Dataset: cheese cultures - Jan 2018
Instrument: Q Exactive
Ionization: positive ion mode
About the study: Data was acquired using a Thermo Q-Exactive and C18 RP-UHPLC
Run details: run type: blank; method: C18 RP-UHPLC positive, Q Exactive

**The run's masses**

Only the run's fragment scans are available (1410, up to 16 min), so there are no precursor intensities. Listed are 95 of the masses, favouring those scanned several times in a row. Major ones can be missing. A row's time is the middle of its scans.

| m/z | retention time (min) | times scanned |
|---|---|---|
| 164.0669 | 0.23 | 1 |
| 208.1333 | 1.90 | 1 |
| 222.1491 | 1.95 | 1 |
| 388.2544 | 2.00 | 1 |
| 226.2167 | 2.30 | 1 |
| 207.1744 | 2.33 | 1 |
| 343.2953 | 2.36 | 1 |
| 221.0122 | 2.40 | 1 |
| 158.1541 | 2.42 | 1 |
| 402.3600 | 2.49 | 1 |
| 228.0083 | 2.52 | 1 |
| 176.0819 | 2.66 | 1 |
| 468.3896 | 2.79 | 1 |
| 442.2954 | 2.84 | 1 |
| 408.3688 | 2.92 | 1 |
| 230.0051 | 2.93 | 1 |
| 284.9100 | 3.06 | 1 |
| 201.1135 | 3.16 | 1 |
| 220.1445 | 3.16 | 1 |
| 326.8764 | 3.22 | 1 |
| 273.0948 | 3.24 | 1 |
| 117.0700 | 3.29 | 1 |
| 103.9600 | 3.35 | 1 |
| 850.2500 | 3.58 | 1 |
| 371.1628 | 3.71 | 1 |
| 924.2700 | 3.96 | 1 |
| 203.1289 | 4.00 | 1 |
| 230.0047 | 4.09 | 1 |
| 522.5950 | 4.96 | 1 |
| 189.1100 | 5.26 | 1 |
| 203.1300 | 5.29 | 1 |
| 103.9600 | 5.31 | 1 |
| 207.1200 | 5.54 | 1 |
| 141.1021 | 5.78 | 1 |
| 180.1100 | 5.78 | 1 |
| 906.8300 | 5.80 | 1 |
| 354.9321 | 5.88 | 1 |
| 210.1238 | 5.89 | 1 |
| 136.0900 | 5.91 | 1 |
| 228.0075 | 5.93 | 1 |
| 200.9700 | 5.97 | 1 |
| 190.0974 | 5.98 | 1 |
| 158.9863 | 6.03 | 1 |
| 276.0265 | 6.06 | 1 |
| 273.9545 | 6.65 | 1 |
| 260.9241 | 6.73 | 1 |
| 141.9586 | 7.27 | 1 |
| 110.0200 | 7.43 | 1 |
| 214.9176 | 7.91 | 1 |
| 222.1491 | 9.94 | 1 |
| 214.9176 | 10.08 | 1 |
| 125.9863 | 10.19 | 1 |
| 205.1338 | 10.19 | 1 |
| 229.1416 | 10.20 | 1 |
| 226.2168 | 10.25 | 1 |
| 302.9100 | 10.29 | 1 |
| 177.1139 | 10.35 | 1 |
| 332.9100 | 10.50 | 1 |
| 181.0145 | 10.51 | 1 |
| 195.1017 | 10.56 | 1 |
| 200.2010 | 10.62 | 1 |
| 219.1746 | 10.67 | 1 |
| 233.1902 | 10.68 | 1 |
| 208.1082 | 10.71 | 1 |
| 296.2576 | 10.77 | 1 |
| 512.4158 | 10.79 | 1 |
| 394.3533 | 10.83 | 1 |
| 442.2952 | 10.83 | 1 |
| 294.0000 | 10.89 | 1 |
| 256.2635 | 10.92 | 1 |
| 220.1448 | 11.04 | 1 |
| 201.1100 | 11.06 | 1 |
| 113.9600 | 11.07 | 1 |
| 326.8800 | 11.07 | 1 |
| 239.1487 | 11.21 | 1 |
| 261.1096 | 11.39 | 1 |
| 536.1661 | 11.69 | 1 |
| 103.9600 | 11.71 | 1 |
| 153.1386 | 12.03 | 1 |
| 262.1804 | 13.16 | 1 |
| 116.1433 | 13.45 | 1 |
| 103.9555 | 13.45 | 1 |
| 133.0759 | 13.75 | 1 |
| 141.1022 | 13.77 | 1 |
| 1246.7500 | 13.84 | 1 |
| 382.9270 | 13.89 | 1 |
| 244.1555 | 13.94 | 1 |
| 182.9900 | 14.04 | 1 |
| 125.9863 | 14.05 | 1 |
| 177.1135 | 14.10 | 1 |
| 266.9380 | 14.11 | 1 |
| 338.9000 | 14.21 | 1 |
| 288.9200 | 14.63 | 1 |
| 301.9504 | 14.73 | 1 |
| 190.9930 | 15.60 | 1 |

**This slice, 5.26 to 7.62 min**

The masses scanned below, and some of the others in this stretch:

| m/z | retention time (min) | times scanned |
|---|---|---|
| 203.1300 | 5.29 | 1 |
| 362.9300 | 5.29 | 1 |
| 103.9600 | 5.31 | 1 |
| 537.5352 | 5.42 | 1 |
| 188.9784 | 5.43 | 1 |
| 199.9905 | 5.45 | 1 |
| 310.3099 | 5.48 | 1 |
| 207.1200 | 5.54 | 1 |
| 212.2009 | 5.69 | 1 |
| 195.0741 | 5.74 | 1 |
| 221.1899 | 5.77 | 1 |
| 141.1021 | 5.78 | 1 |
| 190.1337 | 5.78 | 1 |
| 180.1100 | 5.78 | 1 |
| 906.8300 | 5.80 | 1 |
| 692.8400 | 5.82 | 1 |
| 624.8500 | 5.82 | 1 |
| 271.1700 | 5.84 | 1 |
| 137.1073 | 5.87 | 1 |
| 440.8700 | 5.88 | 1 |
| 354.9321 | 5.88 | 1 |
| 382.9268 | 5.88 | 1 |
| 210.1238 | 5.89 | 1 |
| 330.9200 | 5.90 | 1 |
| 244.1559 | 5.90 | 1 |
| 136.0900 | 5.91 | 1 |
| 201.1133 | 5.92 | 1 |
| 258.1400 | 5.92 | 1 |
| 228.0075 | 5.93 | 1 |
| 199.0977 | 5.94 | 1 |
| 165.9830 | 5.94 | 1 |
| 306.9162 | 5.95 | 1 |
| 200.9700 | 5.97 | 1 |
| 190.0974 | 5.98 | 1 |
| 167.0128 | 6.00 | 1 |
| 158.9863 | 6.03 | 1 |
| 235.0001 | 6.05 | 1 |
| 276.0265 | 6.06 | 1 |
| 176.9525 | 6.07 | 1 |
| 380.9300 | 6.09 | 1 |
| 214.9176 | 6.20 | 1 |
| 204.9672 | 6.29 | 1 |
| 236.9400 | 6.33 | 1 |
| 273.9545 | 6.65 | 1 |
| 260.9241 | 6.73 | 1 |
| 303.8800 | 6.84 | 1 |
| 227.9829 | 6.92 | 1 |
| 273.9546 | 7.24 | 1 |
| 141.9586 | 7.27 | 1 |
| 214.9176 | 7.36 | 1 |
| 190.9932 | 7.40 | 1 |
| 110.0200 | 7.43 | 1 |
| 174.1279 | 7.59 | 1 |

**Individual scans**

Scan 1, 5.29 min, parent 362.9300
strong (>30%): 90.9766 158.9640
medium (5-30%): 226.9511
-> Likely salt cluster ion. Confidence 0.97.

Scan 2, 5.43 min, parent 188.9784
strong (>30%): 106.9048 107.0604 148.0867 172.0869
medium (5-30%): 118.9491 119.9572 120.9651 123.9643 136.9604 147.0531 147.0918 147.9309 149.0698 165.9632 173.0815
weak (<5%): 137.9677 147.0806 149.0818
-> Unassigned.

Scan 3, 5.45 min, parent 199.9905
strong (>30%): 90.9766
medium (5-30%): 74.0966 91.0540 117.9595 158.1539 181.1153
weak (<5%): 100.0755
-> Likely inorganic or metal-containing ion. Confidence 0.80.

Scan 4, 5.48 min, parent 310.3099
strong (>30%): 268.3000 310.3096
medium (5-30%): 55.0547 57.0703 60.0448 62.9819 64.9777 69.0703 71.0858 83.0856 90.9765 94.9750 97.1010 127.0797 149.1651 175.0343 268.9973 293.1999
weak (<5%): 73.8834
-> Likely formula C20H39NO ([M+H]+, ion C20H40NO+). Confidence 0.83.
Peak assignments:
- 310.3096 precursor
- 268.3000 C18H38N+ loss of C2H2O
- 97.1010 C7H13+
- 83.0856 C6H11+
- 71.0858 C5H11+
- 69.0703 C5H9+
- 60.0448 C2H6NO+
- 57.0703 C4H9+
- 55.0547 C4H7+
Chance of each structure for C20H39NO [M+H]+:
- N-[(Z)-octadec-9-enyl]acetamide, CCCCCCCCC=CCCCCCCCCNC(C)=O: 33%
- not listed: 67%

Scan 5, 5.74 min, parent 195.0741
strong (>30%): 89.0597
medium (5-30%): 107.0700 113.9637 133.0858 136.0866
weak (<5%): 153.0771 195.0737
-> Ion formula C7H12N2NaO3+; adduct and structure open. Another ion of the same compound would help confirm this. Confidence 0.92.
Peak assignments:
- 195.0737 precursor
- 107.0700 C4H11O3+ loss of C3HN2Na
- 89.0597 C4H9O2+ loss of C3H3N2NaO

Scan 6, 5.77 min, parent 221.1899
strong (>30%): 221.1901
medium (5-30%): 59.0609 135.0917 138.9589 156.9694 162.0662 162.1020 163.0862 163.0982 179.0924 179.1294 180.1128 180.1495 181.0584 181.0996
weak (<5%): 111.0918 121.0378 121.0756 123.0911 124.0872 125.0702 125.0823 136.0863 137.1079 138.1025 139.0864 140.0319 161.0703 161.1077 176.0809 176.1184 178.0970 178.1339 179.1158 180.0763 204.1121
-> No annotation.

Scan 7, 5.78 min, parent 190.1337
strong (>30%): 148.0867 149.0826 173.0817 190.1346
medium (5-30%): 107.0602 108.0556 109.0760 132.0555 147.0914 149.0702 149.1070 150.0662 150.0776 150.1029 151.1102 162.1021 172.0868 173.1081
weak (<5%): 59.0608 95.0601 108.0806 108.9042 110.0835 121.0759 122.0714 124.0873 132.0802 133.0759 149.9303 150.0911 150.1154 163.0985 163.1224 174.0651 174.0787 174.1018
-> Ion formula probably C11H16N3+. Confidence 0.51.
Peak assignments:
- 190.1346 precursor
- 174.1018 C10H12N3+ loss of CH4
- 173.1081 C11H13N2+ loss of NH3
- 163.1224 C10H15N2+ loss of HCN
- 162.1021 C9H12N3+ loss of C2H4
- 151.1102 C8H13N3+•
- 150.1154 C9H14N2+•
- 150.1029 C8H12N3+ loss of C3H4
- 149.1070 C9H13N2+ loss of C2H3N
- 148.0867 C8H10N3+ loss of C3H6
- 147.0914 C9H11N2+ loss of C2H5N
- 133.0759 C8H9N2+ loss of C3H7N
- 132.0802 C9H10N+ loss of C2H6N2
- 132.0555 C7H6N3+ loss of C4H10
- 124.0873 C6H10N3+ loss of C5H6
- 122.0714 C6H8N3+ loss of C5H8
- 121.0759 C7H9N2+ loss of C4H7N
- 109.0760 C6H9N2+ loss of C5H7N
- 108.0806 C7H10N+ loss of C4H6N2
- 108.0556 C5H6N3+ loss of C6H10
- 107.0602 C6H7N2+ loss of C5H9N
- 95.0601 C5H7N2+ loss of C6H9N
- 59.0608 C2H7N2+ loss of C9H9N

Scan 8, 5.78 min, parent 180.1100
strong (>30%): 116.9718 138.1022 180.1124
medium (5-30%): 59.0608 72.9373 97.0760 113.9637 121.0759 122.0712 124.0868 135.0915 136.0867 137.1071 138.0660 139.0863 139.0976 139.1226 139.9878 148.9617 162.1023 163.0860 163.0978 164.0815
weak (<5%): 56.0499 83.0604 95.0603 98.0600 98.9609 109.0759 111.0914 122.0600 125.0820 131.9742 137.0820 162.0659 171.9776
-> No confident match or formula.

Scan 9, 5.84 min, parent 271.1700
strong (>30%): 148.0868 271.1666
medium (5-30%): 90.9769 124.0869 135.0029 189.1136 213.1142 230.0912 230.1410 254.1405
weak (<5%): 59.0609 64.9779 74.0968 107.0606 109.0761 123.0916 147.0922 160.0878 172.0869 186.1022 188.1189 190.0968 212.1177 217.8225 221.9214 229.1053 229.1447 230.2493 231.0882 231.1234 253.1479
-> No annotation.

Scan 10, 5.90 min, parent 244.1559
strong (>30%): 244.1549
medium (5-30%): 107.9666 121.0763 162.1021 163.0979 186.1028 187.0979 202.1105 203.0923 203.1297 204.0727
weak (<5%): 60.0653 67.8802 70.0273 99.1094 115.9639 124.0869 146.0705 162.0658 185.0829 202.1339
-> Ion formula C13H18N5+; adduct and structure open. Another ion of the same compound would help confirm this. Confidence 0.94.
Peak assignments:
- 244.1549 precursor
- 203.1297 C11H15N4+ loss of C2H3N
- 202.1339 C12H16N3+ loss of CH2N2
- 187.0979 C10H11N4+ loss of C3H7N
- 186.1028 C11H12N3+ loss of C2H6N2
- 185.0829 C10H9N4+ loss of C3H9N
- 163.0979 C8H11N4+ loss of C5H7N
- 162.1021 C9H12N3+ loss of C4H6N2
- 146.0705 C8H8N3+ loss of C5H10N2
- 124.0869 C6H10N3+ loss of C7H8N2
- 121.0763 C7H9N2+ loss of C6H9N3

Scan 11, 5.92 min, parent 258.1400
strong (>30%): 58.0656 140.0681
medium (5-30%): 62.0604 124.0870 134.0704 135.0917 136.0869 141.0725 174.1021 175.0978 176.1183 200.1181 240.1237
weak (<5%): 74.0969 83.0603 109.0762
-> Not annotated.

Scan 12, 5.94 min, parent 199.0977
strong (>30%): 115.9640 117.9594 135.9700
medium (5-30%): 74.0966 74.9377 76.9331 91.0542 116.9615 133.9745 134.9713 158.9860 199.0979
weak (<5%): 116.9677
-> Ion formula probably C10H15O4+. This spectrum alone may not be enough to confirm it. Much of the strong signal is not assigned to this ion.

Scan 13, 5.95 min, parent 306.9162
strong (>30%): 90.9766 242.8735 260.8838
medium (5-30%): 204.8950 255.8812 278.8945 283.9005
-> Likely inorganic or metal-containing ion. Confidence 0.80.

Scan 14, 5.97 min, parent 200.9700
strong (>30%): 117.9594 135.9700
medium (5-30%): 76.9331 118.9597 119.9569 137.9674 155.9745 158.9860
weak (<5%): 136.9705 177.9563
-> Likely inorganic or metal-containing ion. Confidence 0.80.

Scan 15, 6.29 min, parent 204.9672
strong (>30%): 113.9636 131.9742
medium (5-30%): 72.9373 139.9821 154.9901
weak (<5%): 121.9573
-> Likely inorganic or metal-containing ion. Confidence 0.80.

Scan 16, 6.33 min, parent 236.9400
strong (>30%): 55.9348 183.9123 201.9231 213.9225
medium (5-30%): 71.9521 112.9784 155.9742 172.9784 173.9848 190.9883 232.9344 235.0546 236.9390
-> Likely inorganic or metal-containing ion. Confidence 0.80.

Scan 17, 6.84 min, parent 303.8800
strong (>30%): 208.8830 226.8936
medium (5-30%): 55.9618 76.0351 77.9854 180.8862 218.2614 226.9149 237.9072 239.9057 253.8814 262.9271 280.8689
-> Likely inorganic or metal-containing ion. Confidence 0.80.

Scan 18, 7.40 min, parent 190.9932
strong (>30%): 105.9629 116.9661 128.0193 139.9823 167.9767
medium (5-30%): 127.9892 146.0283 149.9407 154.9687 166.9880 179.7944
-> Likely inorganic or metal-containing ion. Confidence 0.80.

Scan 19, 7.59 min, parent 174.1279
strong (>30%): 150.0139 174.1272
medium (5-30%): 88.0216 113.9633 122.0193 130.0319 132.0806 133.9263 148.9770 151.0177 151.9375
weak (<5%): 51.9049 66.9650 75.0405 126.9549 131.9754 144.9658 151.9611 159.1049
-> Ion formula probably C12H16N+. This spectrum alone may not be enough to confirm it.

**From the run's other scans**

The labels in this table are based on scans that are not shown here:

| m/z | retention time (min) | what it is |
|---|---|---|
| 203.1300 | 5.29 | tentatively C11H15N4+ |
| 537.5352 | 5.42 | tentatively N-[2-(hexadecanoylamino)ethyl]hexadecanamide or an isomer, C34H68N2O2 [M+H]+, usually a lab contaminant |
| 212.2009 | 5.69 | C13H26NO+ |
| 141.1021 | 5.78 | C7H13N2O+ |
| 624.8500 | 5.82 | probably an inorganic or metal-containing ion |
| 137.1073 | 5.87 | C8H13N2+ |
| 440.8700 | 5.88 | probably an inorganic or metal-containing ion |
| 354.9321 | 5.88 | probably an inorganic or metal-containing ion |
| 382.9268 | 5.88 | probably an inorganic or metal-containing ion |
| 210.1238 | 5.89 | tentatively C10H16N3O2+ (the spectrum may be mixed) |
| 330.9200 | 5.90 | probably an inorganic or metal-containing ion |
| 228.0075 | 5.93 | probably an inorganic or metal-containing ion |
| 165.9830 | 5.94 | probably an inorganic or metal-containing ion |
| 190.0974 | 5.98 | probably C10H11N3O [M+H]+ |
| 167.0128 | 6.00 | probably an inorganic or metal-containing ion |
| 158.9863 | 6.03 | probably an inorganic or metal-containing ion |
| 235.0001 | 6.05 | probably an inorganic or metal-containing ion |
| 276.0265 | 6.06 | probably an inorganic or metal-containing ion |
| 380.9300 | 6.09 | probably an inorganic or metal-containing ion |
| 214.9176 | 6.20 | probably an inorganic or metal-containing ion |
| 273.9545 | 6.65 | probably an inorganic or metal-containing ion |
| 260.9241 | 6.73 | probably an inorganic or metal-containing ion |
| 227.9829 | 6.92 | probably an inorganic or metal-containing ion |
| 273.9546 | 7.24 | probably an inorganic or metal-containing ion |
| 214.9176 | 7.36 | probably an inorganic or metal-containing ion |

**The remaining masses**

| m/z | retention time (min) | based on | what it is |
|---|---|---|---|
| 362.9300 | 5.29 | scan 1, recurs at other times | probably a salt cluster ion (perhaps background, or a peak's tail) |
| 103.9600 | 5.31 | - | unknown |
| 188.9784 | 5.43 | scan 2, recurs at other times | unknown (perhaps background, or a peak's tail) |
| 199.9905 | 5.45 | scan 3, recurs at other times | probably an inorganic or metal-containing ion (perhaps background, or a peak's tail) |
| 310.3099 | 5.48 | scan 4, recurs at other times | probably C20H39NO [M+H]+ (perhaps background, or a peak's tail) |
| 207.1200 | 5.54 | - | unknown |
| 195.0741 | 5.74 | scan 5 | probably C7H12N2NaO3+ |
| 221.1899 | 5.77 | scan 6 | unknown |
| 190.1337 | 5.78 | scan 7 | tentatively C11H16N3+ |
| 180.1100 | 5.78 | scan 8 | unknown |
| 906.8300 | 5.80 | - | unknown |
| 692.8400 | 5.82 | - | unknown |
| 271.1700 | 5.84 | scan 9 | unknown |
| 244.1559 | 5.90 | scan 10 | probably C13H18N5+ |
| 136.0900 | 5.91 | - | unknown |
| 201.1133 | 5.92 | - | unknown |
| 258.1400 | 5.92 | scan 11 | unknown |
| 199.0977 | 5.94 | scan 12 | tentatively C10H15O4+ (the spectrum may be mixed) |
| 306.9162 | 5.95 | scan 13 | probably an inorganic or metal-containing ion |
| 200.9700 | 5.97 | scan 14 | probably an inorganic or metal-containing ion |
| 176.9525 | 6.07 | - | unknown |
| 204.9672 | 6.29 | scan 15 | probably an inorganic or metal-containing ion |
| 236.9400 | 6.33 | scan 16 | probably an inorganic or metal-containing ion |
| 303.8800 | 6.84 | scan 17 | probably an inorganic or metal-containing ion |
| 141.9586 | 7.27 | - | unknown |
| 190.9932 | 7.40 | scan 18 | probably an inorganic or metal-containing ion |
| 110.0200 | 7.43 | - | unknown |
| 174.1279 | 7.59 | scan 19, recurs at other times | tentatively C12H16N+ (perhaps background, or a peak's tail) |